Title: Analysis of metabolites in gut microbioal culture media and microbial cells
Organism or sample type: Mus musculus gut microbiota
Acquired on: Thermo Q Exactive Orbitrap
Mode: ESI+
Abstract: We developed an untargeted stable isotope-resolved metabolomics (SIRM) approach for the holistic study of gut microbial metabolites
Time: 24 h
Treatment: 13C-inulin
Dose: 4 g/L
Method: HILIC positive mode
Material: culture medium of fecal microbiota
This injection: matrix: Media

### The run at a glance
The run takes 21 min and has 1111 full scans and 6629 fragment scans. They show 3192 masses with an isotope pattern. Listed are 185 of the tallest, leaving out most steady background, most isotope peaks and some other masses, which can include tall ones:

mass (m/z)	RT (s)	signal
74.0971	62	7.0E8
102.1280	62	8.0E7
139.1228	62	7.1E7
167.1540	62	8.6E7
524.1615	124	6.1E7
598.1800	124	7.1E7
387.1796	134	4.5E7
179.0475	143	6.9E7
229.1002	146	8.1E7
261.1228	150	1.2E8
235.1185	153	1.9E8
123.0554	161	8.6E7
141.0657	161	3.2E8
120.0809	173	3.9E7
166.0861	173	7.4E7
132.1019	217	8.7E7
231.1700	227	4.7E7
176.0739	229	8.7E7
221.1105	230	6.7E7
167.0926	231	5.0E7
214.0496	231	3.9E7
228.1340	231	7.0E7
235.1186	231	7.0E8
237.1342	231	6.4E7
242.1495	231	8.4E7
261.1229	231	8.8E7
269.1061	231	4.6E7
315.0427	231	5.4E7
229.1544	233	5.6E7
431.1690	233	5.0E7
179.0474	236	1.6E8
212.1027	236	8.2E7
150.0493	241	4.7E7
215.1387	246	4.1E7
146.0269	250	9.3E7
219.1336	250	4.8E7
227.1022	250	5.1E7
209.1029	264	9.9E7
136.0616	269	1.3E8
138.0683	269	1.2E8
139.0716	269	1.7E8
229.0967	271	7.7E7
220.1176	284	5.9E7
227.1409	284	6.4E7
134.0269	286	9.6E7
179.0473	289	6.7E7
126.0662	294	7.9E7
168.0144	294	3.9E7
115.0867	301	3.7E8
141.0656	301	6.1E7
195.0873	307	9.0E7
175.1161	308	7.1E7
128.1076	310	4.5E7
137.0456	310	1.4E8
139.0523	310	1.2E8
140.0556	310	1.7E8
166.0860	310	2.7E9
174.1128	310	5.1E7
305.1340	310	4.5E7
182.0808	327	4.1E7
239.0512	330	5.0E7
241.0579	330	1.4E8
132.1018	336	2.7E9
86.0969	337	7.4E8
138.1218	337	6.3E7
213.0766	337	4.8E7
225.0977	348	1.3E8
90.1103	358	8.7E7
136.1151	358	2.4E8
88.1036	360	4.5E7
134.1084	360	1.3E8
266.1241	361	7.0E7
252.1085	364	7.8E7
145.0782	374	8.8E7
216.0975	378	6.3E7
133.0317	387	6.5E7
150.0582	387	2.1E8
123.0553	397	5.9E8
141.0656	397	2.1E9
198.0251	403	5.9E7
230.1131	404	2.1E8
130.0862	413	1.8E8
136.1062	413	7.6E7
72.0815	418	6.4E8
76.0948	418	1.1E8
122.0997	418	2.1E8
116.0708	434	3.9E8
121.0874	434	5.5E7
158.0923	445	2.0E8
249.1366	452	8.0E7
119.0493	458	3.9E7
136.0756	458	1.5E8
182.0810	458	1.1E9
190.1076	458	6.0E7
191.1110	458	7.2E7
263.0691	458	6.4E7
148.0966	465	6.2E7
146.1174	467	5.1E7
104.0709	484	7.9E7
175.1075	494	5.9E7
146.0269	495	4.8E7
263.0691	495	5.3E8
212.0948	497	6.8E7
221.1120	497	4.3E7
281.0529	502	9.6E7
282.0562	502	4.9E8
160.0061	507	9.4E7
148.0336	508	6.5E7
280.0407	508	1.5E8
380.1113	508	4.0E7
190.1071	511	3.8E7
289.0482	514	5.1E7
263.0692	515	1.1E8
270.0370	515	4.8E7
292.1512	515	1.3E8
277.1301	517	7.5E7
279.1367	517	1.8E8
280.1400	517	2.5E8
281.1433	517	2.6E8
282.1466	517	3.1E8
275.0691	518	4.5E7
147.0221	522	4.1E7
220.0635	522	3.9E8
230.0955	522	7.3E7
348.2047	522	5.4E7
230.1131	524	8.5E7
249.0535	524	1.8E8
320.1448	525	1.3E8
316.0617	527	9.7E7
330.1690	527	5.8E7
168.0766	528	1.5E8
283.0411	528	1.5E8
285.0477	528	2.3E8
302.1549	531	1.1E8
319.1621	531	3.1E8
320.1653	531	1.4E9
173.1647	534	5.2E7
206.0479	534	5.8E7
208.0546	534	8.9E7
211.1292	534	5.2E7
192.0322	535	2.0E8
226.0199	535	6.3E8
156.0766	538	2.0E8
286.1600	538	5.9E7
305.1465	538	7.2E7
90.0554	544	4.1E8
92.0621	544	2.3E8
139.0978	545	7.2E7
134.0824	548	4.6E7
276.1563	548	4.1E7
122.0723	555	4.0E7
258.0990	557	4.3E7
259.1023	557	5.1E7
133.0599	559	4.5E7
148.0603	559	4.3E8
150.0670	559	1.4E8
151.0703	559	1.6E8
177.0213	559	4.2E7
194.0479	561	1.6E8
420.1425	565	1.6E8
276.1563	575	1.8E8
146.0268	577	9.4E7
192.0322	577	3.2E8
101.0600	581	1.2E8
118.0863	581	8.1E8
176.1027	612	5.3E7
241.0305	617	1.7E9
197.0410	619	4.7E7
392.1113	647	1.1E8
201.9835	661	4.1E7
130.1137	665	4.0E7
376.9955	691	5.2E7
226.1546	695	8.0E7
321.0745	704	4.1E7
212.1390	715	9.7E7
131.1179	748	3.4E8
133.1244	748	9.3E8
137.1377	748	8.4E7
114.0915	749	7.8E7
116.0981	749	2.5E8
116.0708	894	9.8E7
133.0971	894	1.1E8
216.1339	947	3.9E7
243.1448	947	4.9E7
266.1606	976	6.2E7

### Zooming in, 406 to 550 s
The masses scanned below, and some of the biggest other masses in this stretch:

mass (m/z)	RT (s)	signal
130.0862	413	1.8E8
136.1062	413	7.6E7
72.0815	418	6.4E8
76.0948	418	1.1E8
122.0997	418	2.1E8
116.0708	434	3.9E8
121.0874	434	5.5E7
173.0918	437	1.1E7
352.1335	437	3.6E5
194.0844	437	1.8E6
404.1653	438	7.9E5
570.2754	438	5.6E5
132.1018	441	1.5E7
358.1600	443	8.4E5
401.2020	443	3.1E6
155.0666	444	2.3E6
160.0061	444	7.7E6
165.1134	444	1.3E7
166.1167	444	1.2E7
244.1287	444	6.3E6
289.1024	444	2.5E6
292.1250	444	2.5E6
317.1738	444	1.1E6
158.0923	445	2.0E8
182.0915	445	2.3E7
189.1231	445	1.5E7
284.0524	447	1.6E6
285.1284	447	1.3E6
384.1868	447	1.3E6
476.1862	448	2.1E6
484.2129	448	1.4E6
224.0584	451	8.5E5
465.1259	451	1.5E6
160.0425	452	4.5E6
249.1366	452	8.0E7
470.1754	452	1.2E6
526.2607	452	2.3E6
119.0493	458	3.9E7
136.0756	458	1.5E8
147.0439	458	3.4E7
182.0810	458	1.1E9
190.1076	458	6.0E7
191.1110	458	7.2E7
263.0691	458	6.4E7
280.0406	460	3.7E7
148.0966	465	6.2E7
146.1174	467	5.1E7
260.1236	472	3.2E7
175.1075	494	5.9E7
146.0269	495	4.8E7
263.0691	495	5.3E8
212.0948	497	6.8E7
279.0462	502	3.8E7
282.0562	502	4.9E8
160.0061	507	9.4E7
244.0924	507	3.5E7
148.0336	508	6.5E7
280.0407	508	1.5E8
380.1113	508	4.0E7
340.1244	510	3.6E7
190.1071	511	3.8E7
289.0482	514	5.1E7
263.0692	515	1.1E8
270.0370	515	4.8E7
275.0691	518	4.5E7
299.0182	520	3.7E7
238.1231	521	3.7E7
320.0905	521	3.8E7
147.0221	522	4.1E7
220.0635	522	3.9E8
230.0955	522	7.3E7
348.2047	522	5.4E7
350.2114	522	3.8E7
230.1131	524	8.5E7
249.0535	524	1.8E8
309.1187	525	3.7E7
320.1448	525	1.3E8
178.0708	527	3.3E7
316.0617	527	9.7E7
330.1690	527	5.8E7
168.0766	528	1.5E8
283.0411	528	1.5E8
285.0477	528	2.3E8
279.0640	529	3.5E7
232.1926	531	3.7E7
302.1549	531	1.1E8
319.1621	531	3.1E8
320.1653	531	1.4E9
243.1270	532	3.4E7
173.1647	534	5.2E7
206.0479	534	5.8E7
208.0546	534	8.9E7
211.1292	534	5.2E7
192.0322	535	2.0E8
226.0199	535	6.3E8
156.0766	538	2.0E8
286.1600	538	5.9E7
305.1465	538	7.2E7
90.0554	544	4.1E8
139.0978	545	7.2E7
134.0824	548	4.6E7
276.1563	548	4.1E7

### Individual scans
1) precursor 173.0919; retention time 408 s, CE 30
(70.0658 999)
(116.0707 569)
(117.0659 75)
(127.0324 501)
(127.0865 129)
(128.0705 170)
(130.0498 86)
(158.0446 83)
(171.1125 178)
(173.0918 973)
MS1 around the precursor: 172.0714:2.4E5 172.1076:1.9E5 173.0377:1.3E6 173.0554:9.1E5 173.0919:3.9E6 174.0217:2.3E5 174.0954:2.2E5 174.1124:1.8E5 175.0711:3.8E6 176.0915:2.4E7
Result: Ion C7H13N2O3+, likely [M+H]+ of C7H12N2O3; structure open.
Peak formulas, by exact mass:
- 173.0918: C7H13N2O3+ (precursor)
- 130.0498: C5H8NO3+
- 128.0705: C6H10NO2+
- 127.0865: C6H11N2O+
- 117.0659: C4H9N2O2+
- 116.0707: C5H10NO2+
- 70.0658: C4H8N+
Chance of each structure for C7H12N2O3 [M+H]+:
- Glycyl-L-proline, NCC(=O)N1CCCC1C(=O)O 25%
- none of these 75%

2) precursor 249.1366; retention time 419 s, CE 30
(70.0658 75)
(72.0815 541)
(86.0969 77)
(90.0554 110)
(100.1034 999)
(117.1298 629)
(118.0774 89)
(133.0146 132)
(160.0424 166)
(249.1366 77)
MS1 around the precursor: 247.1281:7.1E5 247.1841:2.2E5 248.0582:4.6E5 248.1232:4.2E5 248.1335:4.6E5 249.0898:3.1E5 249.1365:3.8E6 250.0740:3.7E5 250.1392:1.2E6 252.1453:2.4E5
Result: Low-mass fragments fit 90.0554 C3H8NO2+, 86.0969 C5H12N+, 72.0815 C4H10N+, 70.0658 C4H8N+.

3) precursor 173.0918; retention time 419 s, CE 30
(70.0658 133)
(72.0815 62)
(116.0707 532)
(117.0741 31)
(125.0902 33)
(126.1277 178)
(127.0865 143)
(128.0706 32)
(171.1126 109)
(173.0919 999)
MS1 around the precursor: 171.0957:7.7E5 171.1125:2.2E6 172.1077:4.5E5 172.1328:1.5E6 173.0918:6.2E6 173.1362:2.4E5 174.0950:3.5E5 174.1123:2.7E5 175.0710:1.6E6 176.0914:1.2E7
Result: Ion C7H13N2O3+, likely [M+H]+ of C7H12N2O3; structure open.
Peak formulas, by exact mass:
- 173.0919: C7H13N2O3+ (precursor)
- 128.0706: C6H10NO2+
- 127.0865: C6H11N2O+
- 116.0707: C5H10NO2+
- 72.0815: C4H10N+
- 70.0658: C4H8N+
Chance of each structure for C7H12N2O3 [M+H]+:
- Glycyl-L-proline, NCC(=O)N1CCCC1C(=O)O 18%
- none of these 82%

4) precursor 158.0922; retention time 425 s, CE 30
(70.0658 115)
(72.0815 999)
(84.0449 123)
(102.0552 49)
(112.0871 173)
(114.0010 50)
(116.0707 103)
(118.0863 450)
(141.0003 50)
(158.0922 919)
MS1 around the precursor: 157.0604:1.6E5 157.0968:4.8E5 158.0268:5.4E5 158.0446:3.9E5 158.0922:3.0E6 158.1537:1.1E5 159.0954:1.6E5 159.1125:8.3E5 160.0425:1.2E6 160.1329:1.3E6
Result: Composition C6H12N3O2+; not identified further.
Peak formulas, by exact mass:
- 158.0922: C6H12N3O2+ (precursor)
- 118.0863: C5H12NO2+
- 116.0707: C5H10NO2+
- 112.0871: C5H10N3+
- 102.0552: C4H8NO2+
- 84.0449: C4H6NO+
- 72.0815: C4H10N+
- 70.0658: C4H8N+

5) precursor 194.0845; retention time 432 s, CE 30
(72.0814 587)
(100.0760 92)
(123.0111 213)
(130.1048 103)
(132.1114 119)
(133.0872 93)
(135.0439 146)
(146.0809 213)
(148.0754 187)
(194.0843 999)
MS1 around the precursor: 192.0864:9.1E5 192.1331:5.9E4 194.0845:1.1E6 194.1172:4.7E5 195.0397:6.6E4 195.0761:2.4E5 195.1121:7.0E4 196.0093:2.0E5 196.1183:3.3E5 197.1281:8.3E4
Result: Composition C7H16NO3S+; not identified further. Another ion of the same compound would help confirm this.
Peak formulas, by exact mass:
- 194.0843: C7H16NO3S+ (precursor)
- 146.0809: C6H12NO3+
- 123.0111: C3H7O3S+
- 100.0760: C5H10NO+
- 72.0814: C4H10N+

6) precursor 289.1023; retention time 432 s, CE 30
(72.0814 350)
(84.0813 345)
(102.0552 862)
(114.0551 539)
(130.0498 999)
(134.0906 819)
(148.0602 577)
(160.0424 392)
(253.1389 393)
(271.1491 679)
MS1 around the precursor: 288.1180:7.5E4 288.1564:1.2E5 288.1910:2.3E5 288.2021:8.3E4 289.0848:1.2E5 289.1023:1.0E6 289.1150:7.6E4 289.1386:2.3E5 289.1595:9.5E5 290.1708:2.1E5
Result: Ion C11H17N2O7+, likely [M+H]+ of C11H16N2O7; structure open. The spectrum may be mixed.
Peak formulas, by exact mass:
- 148.0602: C5H10NO4+
- 130.0498: C5H8NO3+
- 114.0551: C5H8NO2+
- 102.0552: C4H8NO2+
- 84.0813: C5H10N+
- 72.0814: C4H10N+

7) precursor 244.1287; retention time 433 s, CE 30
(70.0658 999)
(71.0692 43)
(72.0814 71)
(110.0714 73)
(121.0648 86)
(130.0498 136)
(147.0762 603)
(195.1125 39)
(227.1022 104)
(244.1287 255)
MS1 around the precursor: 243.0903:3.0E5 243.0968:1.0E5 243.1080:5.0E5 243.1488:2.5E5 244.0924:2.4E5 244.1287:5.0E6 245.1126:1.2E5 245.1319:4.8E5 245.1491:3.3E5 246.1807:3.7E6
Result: Composition C10H18N3O4+; not identified further.
Peak formulas, by exact mass:
- 244.1287: C10H18N3O4+ (precursor)
- 227.1022: C10H15N2O4+
- 147.0762: C5H11N2O3+
- 130.0498: C5H8NO3+
- 121.0648: C8H9O+
- 110.0714: C5H8N3+
- 72.0814: C4H10N+
- 70.0658: C4H8N+

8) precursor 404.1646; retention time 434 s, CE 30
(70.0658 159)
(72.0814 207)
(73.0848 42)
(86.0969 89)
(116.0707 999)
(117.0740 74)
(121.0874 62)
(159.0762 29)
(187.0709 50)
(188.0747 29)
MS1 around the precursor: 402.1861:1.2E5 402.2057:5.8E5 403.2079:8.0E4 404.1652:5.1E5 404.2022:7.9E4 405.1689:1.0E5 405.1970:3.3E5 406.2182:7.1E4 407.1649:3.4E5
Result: Low-mass fragments fit 116.0707 C5H10NO2+, 86.0969 C5H12N+, 72.0814 C4H10N+, 70.0658 C4H8N+.

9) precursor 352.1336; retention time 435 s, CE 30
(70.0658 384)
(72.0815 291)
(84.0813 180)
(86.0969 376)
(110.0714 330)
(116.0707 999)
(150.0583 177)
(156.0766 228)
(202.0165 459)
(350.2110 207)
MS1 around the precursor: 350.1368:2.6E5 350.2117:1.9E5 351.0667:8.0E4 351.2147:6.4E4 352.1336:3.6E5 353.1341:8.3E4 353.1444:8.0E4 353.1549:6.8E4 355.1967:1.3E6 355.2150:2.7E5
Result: Low-mass fragments fit 156.0766 C6H10N3O2+, 116.0707 C5H10NO2+, 110.0714 C5H8N3+, 86.0969 C5H12N+, 84.0813 C5H10N+, 72.0815 C4H10N+, 70.0658 C4H8N+.

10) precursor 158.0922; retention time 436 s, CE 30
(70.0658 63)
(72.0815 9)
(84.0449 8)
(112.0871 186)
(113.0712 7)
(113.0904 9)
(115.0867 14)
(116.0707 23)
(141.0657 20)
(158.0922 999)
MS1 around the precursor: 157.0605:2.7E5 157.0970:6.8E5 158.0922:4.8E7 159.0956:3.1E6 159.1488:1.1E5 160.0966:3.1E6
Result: Ion C6H12N3O2+, likely [M+H]+ of C6H11N3O2; structure open.
Peak formulas, by exact mass:
- 158.0922: C6H12N3O2+ (precursor)
- 141.0657: C6H9N2O2+
- 116.0707: C5H10NO2+
- 115.0867: C5H11N2O+
- 112.0871: C5H10N3+
- 84.0449: C4H6NO+
- 72.0815: C4H10N+
- 70.0658: C4H8N+
Chance of each structure for C6H11N3O2 [M+H]+:
- 2-amino-5-(cyanoamino)pentanoic acid, N#CNCCCC(N)C(=O)O 30%
- NC1=NCCCC(C(=O)O)N1 23%
- 2-amino-2-(propyliminomethylimino)acetic acid, CCCN=CN=C(N)C(=O)O 4%
- none of these 43%

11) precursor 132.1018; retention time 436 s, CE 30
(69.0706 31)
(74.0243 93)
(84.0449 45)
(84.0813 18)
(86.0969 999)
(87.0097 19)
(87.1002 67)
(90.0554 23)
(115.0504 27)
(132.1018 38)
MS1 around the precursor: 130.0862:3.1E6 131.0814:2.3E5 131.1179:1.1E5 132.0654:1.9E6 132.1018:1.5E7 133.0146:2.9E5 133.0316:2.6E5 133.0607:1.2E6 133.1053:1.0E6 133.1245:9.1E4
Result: Ion C6H14NO2+, likely [M+H]+ of C6H13NO2; structure open.
Peak formulas, by exact mass:
- 132.1018: C6H14NO2+ (precursor)
- 86.0969: C5H12N+
- 84.0449: C4H6NO+
- 74.0243: C2H4NO2+
Chance of each structure for C6H13NO2 [M+H]+:
- Leucine, CC(C)CC(N)C(=O)O 32%
- Isoleucine, CCC(C)C(N)C(=O)O 5%
- none of these 63%

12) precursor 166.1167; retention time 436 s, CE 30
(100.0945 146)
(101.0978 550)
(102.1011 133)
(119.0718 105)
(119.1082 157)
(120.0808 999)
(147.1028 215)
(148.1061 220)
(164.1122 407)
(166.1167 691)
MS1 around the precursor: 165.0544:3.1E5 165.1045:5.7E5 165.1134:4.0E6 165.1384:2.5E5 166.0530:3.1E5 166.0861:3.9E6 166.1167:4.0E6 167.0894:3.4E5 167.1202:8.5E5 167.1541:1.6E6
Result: No confident match or formula. The spectrum may be mixed.

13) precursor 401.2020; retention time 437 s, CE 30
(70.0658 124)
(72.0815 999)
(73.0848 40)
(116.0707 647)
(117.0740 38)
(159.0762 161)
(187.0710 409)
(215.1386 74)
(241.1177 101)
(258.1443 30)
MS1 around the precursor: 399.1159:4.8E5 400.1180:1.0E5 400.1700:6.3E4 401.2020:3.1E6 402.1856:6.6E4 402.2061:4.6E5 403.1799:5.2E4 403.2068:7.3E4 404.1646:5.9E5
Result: Ion C17H29N4O7+, likely [M+H]+ of C17H28N4O7; structure open.
Peak formulas, by exact mass:
- 241.1177: C11H17N2O4+
- 215.1386: C10H19N2O3+
- 187.0710: C7H11N2O4+
- 159.0762: C6H11N2O3+
- 116.0707: C5H10NO2+
- 72.0815: C4H10N+
- 70.0658: C4H8N+

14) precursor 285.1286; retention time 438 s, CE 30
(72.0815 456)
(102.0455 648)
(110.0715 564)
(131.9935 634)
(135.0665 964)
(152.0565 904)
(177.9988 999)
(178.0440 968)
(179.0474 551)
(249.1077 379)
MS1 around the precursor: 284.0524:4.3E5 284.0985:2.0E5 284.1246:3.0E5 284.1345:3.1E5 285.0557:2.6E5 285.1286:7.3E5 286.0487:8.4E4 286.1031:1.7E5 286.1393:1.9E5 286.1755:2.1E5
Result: Mass differences fit 2 H2O to 249.1077. Low-mass fragments fit 72.0815 C4H10N+.

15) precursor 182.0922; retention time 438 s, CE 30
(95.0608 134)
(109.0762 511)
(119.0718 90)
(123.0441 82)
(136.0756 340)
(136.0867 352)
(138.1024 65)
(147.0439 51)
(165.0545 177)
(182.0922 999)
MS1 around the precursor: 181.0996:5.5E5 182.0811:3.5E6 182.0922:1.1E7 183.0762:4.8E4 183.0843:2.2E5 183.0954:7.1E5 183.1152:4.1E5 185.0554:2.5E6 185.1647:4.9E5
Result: Ion C8H12N3O2+, likely [M+H]+ of C8H11N3O2; structure open. Likely class: Carboxylic acids and derivatives.
Peak formulas, by exact mass:
- 182.0922: C8H12N3O2+ (precursor)
- 138.1024: C7H12N3+
- 136.0867: C7H10N3+
- 123.0441: C7H7O2+
- 109.0762: C6H9N2+
- 95.0608: C5H7N2+
Chance of each structure for C8H11N3O2 [M+H]+:
- CC1NC(C(=O)O)Cc2[nH]cnc21 13%
- Cn1cnc2c1CC(C(=O)O)NC2 8%
- CC1(C(=O)O)Cc2nc[nH]c2CN1 3%
- none of these 76%

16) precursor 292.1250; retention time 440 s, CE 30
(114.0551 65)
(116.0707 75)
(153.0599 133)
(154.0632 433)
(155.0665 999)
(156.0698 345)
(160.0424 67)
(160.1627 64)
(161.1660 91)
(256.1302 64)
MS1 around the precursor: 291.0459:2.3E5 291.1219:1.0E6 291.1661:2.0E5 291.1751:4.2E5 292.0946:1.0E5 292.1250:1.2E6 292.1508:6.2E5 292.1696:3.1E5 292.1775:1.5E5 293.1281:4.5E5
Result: Low-mass fragments fit 116.0707 C5H10NO2+, 114.0551 C5H8NO2+.

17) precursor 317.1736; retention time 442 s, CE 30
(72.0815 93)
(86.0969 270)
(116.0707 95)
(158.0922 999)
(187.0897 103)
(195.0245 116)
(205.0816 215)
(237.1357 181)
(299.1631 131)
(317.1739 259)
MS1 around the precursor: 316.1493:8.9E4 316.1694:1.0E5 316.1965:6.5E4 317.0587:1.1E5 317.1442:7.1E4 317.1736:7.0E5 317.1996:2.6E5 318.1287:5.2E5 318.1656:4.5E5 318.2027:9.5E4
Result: Mass differences fit H2O to 299.1631. Low-mass fragments fit 158.0922 C6H12N3O2+, 116.0707 C5H10NO2+, 86.0969 C5H12N+, 72.0815 C4H10N+.

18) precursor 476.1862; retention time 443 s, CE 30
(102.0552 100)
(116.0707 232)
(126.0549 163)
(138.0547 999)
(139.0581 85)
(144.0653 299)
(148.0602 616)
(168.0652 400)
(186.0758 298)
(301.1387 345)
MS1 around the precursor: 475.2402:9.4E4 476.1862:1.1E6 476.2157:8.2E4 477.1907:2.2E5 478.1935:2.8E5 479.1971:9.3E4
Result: (anNAM)-Ae, C19H29N3O11, [M+H]+, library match (level 2). SMILES CC(=O)NC1C2OCC(O2)C(O)C1OC(C)C(=O)NC(C)C(=O)NC(CCC(=O)O)C(=O)O.
Peak formulas, by exact mass:
- 301.1387: C13H21N2O6+ (*C(C)NC(=O)C(C)OC1C(O)C2COC(O2)C1NC(C)=O)
- 186.0758: C8H12NO4+ (*C1C(O)C2COC(O2)C1NC(C)=O)
- 168.0652: C8H10NO3+
- 148.0602: C5H10NO4+ (*NC(CCC(=O)O)C(=O)O)
- 144.0653: C6H10NO3+
- 138.0547: C7H8NO2+
- 126.0549: C6H8NO2+
- 116.0707: C5H10NO2+
- 102.0552: C4H8NO2+

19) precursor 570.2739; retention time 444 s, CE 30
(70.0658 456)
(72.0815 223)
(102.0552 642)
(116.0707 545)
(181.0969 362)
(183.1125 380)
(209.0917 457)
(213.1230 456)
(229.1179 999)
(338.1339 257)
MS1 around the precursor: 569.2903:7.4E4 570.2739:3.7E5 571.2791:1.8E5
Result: Low-mass fragments fit 116.0707 C5H10NO2+, 102.0552 C4H8NO2+, 72.0815 C4H10N+, 70.0658 C4H8N+.

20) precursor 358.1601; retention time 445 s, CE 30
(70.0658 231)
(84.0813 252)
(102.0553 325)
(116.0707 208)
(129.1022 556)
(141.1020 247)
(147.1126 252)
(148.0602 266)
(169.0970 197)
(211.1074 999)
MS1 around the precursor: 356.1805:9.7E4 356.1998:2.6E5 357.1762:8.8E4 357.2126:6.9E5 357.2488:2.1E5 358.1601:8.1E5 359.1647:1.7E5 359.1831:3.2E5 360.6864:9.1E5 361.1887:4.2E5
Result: Best ion formula, uncertain: C15H24N3O7+. The call may need more than this one scan.
Peak formulas, by exact mass:
- 211.1074: C10H15N2O3+
- 169.0970: C8H13N2O2+
- 148.0602: C5H10NO4+
- 147.1126: C6H15N2O2+
- 141.1020: C7H13N2O+
- 129.1022: C6H13N2O+
- 116.0707: C5H10NO2+
- 102.0553: C4H8NO2+
- 84.0813: C5H10N+
- 70.0658: C4H8N+

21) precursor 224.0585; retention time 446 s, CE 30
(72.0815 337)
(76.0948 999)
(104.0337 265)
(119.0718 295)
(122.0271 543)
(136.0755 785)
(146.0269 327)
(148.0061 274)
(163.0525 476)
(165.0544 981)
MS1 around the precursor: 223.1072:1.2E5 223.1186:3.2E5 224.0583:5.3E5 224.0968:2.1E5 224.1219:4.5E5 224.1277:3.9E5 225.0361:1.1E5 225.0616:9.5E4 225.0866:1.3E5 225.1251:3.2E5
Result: Low-mass fragments fit 136.0755 C8H10NO+, 104.0337 C3H6NO3+, 72.0815 C4H10N+. The spectrum may be mixed.

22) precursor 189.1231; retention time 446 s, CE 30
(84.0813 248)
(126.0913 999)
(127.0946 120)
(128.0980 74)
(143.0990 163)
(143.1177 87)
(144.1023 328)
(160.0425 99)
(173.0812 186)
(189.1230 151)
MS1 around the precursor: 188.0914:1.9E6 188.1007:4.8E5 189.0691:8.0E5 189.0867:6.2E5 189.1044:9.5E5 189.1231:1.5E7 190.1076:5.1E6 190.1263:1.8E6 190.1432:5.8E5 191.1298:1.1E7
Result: Ion C8H17N2O3+, likely [M+H]+ of C8H16N2O3; structure open.
Peak formulas, by exact mass:
- 189.1230: C8H17N2O3+ (precursor)
- 144.1023: C7H14NO2+
- 143.1177: C7H15N2O+
- 126.0913: C7H12NO+
- 84.0813: C5H10N+
Chance of each structure for C8H16N2O3 [M+H]+:
- NC(CCCCCNC=O)C(=O)O (in silico) 5%
- N-alpha-acetyllysine, CC(=O)NC(CCCCN)C(=O)O 5%
- none of these 90%

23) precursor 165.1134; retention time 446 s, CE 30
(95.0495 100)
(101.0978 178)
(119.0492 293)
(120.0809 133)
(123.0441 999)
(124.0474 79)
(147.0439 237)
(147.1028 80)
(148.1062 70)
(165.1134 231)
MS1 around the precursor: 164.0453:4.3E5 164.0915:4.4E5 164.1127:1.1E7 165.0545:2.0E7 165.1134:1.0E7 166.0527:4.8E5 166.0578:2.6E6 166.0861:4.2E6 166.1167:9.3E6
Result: Low-mass fragments fit 120.0809 C8H10N+, 95.0495 C6H7O+. The spectrum may be mixed.

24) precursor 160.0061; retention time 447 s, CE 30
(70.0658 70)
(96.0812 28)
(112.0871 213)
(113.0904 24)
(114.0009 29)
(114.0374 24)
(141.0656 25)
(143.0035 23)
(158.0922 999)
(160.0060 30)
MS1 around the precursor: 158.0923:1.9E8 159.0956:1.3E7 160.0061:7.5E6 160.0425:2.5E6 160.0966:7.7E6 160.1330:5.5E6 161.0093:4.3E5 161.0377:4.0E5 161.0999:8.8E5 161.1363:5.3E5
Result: Composition C5H6NO3S+; not identified further. Another ion of the same compound would help confirm this. Some main peaks are unassigned, so the spectrum may be mixed. The spectrum may be mixed.

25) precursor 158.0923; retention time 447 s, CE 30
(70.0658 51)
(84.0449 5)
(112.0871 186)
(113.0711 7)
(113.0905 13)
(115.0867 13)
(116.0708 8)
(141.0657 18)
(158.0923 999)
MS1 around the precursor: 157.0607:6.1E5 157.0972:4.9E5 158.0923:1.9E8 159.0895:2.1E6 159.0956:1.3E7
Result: Composition C6H12N3O2+; not identified further. Likely class: Carboxylic acids and derivatives.
Peak formulas, by exact mass:
- 158.0923: C6H12N3O2+ (precursor)
- 141.0657: C6H9N2O2+
- 116.0708: C5H10NO2+
- 115.0867: C5H11N2O+
- 112.0871: C5H10N3+
- 70.0658: C4H8N+

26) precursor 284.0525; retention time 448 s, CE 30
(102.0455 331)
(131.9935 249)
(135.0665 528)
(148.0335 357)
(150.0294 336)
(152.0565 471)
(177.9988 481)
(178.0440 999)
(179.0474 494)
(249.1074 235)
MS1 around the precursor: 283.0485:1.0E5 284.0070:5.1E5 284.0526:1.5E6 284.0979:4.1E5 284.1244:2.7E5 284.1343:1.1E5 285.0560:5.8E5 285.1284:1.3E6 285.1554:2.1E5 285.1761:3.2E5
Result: Low-mass fragments fit 150.0294 C6H4N3O2+, 135.0665 C6H7N4+.

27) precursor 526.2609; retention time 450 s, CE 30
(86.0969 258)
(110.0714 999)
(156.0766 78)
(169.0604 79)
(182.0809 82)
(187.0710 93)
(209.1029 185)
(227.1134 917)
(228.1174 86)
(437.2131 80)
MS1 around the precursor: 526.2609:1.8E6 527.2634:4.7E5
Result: Ion C22H36N7O8+, likely [M+H]+ of C22H35N7O8; structure open.
Peak formulas, by exact mass:
- 437.2131: C19H29N6O6+
- 187.0710: C7H11N2O4+
- 182.0809: C9H12NO3+
- 169.0604: C7H9N2O3+
- 156.0766: C6H10N3O2+
- 110.0714: C5H8N3+
- 86.0969: C5H12N+
Chance of each structure for C22H35N7O8 [M+H]+:
- CCC(C)C(NC(=O)CNC(=O)C(N)CCC(=O)O)C(=O)NC(Cc1cnc[nH]1)C(=O)NC(C)C(=O)O (in silico) 14%
- CC(C)CC(NC(=O)CNC(=O)C(N)CCC(=O)O)C(=O)NC(Cc1cnc[nH]1)C(=O)NC(C)C(=O)O 8%
- none of these 78%

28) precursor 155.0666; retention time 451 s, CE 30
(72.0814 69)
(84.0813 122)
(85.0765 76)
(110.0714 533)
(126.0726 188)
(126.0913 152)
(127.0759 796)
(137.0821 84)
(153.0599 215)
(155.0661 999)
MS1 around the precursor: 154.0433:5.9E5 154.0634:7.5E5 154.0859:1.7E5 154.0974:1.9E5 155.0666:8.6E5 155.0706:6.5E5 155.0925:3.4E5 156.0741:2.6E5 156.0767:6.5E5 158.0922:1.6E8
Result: Low-mass fragments fit 85.0765 C4H9N2+. The spectrum may be mixed.

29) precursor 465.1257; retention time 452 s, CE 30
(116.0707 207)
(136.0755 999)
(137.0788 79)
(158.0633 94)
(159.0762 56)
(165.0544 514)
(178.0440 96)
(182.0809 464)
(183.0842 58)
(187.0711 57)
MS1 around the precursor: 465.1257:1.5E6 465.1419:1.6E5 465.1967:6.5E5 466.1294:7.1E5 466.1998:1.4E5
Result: Low-mass fragments fit 159.0762 C6H11N2O3+, 136.0755 C8H10NO+, 116.0707 C5H10NO2+. Tentative formulas, best first: C20H25N4O5S2+, score 0.11.

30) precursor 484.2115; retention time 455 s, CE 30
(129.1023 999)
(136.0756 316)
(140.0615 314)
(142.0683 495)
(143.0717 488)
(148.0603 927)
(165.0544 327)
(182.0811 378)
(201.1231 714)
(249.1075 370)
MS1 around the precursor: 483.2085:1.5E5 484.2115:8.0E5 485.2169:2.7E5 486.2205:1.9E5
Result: Low-mass fragments fit 136.0756 C8H10NO+, 129.1023 C6H13N2O+.

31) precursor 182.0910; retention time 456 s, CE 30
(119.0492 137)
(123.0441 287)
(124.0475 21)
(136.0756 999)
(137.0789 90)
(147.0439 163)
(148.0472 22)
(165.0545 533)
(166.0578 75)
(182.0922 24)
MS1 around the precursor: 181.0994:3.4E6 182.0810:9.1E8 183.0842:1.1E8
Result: Low-mass fragments fit 136.0756 C8H10NO+, 123.0441 C7H7O2+. The spectrum may be mixed.

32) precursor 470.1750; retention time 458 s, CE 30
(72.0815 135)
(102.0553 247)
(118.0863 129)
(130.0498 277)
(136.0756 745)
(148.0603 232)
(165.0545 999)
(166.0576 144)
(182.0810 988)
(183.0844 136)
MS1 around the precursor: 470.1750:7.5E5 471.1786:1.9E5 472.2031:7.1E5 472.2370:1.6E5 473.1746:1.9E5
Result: Low-mass fragments fit 136.0756 C8H10NO+, 130.0498 C5H8NO3+, 118.0863 C5H12NO2+, 102.0553 C4H8NO2+, 72.0815 C4H10N+.

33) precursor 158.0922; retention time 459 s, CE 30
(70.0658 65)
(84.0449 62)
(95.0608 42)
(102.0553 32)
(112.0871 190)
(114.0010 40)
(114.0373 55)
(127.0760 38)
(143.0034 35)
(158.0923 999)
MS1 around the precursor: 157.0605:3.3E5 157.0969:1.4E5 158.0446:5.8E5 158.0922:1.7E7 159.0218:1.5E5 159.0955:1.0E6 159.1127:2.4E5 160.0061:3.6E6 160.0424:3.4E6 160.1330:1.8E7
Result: Ion C6H12N3O2+, likely [M+H]+ of C6H11N3O2; structure open.
Peak formulas, by exact mass:
- 158.0923: C6H12N3O2+ (precursor)
- 112.0871: C5H10N3+
- 102.0553: C4H8NO2+
- 95.0608: C5H7N2+
- 84.0449: C4H6NO+
- 70.0658: C4H8N+

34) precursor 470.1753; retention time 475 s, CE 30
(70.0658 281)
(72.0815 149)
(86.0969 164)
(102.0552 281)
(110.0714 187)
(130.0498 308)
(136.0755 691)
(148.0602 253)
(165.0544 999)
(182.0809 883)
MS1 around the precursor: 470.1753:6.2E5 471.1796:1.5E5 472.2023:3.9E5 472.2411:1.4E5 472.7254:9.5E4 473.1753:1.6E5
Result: Low-mass fragments fit 136.0755 C8H10NO+, 130.0498 C5H8NO3+, 110.0714 C5H8N3+, 102.0552 C4H8NO2+, 86.0969 C5H12N+, 72.0815 C4H10N+, 70.0658 C4H8N+. Tentative formulas, best first: C20H28N3O10+, score 0.13.

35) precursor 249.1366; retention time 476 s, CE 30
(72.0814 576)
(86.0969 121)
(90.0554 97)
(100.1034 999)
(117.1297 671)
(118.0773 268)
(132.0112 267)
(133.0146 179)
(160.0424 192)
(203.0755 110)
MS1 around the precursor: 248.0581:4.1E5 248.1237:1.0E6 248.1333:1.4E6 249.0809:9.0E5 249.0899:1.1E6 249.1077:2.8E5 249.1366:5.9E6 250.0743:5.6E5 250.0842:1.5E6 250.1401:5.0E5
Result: Low-mass fragments fit 90.0554 C3H8NO2+, 86.0969 C5H12N+, 72.0814 C4H10N+.

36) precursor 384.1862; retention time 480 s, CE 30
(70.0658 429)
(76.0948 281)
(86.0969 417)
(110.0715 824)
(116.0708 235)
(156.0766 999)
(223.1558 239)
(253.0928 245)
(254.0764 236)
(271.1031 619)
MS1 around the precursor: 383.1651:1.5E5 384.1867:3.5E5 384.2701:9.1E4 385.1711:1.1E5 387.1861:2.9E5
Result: Low-mass fragments fit 156.0766 C6H10N3O2+, 116.0708 C5H10NO2+, 110.0715 C5H8N3+, 86.0969 C5H12N+, 70.0658 C4H8N+.

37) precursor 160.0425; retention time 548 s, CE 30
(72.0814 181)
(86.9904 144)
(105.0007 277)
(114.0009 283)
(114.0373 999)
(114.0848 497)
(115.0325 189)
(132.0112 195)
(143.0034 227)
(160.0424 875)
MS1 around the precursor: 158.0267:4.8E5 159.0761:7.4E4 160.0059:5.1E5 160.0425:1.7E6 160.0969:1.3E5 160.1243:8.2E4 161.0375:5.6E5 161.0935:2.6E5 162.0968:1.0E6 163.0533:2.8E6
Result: Ion C6H10NO2S+, likely [M+H]+ of C6H9NO2S; structure open.
Peak formulas, by exact mass:
- 160.0424: C6H10NO2S+ (precursor)
- 132.0112: C4H6NO2S+
- 114.0373: C5H8NS+
- 114.0009: C4H4NOS+
- 105.0007: C3H5O2S+
- 86.9904: C3H3OS+
- 72.0814: C4H10N+

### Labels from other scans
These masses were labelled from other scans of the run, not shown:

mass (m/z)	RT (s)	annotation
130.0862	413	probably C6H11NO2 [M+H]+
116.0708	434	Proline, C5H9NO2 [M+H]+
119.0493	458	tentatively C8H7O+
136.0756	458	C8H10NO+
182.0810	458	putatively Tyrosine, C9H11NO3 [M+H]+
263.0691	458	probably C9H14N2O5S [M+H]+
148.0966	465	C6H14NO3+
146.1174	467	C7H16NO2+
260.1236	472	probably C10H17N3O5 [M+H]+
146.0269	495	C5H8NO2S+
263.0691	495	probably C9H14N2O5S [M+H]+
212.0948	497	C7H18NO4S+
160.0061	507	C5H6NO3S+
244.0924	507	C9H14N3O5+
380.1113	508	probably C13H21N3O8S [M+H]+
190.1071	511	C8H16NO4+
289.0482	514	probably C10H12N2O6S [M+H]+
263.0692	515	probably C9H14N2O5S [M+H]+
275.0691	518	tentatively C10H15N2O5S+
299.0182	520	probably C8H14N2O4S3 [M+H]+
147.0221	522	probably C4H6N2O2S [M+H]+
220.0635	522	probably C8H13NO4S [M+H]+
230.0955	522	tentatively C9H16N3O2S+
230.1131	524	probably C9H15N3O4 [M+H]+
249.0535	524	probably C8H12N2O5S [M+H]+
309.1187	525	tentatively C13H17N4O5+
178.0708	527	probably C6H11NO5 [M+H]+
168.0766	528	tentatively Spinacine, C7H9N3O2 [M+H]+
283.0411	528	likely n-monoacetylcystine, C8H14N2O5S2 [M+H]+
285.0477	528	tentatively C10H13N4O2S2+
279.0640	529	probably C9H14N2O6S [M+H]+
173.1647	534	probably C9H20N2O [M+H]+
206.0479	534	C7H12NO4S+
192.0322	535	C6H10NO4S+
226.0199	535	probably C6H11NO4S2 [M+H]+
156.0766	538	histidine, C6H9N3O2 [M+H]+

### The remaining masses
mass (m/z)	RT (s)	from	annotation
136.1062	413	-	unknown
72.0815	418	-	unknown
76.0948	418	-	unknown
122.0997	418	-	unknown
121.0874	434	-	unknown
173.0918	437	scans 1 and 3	probably C7H12N2O3 [M+H]+
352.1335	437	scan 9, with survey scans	probably an isotope peak of 350.1368
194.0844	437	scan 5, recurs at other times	probably C7H16NO3S+ (perhaps background, or a peak's tail)
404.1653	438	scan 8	unknown
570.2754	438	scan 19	unknown
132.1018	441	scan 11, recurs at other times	probably C6H13NO2 [M+H]+ (perhaps background, or a peak's tail)
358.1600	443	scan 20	tentatively C15H24N3O7+
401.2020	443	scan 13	probably C17H28N4O7 [M+H]+
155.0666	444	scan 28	unknown
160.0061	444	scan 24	probably C5H6NO3S+ (the spectrum may be mixed)
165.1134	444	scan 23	unknown
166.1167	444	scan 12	unknown
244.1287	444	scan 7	C10H18N3O4+
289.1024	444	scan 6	probably C11H16N2O7 [M+H]+ (the spectrum may be mixed)
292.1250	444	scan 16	unknown
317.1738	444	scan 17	unknown
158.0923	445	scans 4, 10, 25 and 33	probably C6H11N3O2 [M+H]+
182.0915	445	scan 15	probably C8H11N3O2 [M+H]+
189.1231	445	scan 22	probably C8H16N2O3 [M+H]+
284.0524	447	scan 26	unknown
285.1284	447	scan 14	unknown
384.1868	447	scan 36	unknown
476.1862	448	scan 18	putatively (anNAM)-Ae, C19H29N3O11 [M+H]+
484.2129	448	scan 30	unknown
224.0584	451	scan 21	unknown
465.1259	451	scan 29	unknown
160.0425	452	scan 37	probably C6H9NO2S [M+H]+
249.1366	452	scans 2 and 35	unknown
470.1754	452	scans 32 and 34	unknown
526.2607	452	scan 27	probably C22H35N7O8 [M+H]+
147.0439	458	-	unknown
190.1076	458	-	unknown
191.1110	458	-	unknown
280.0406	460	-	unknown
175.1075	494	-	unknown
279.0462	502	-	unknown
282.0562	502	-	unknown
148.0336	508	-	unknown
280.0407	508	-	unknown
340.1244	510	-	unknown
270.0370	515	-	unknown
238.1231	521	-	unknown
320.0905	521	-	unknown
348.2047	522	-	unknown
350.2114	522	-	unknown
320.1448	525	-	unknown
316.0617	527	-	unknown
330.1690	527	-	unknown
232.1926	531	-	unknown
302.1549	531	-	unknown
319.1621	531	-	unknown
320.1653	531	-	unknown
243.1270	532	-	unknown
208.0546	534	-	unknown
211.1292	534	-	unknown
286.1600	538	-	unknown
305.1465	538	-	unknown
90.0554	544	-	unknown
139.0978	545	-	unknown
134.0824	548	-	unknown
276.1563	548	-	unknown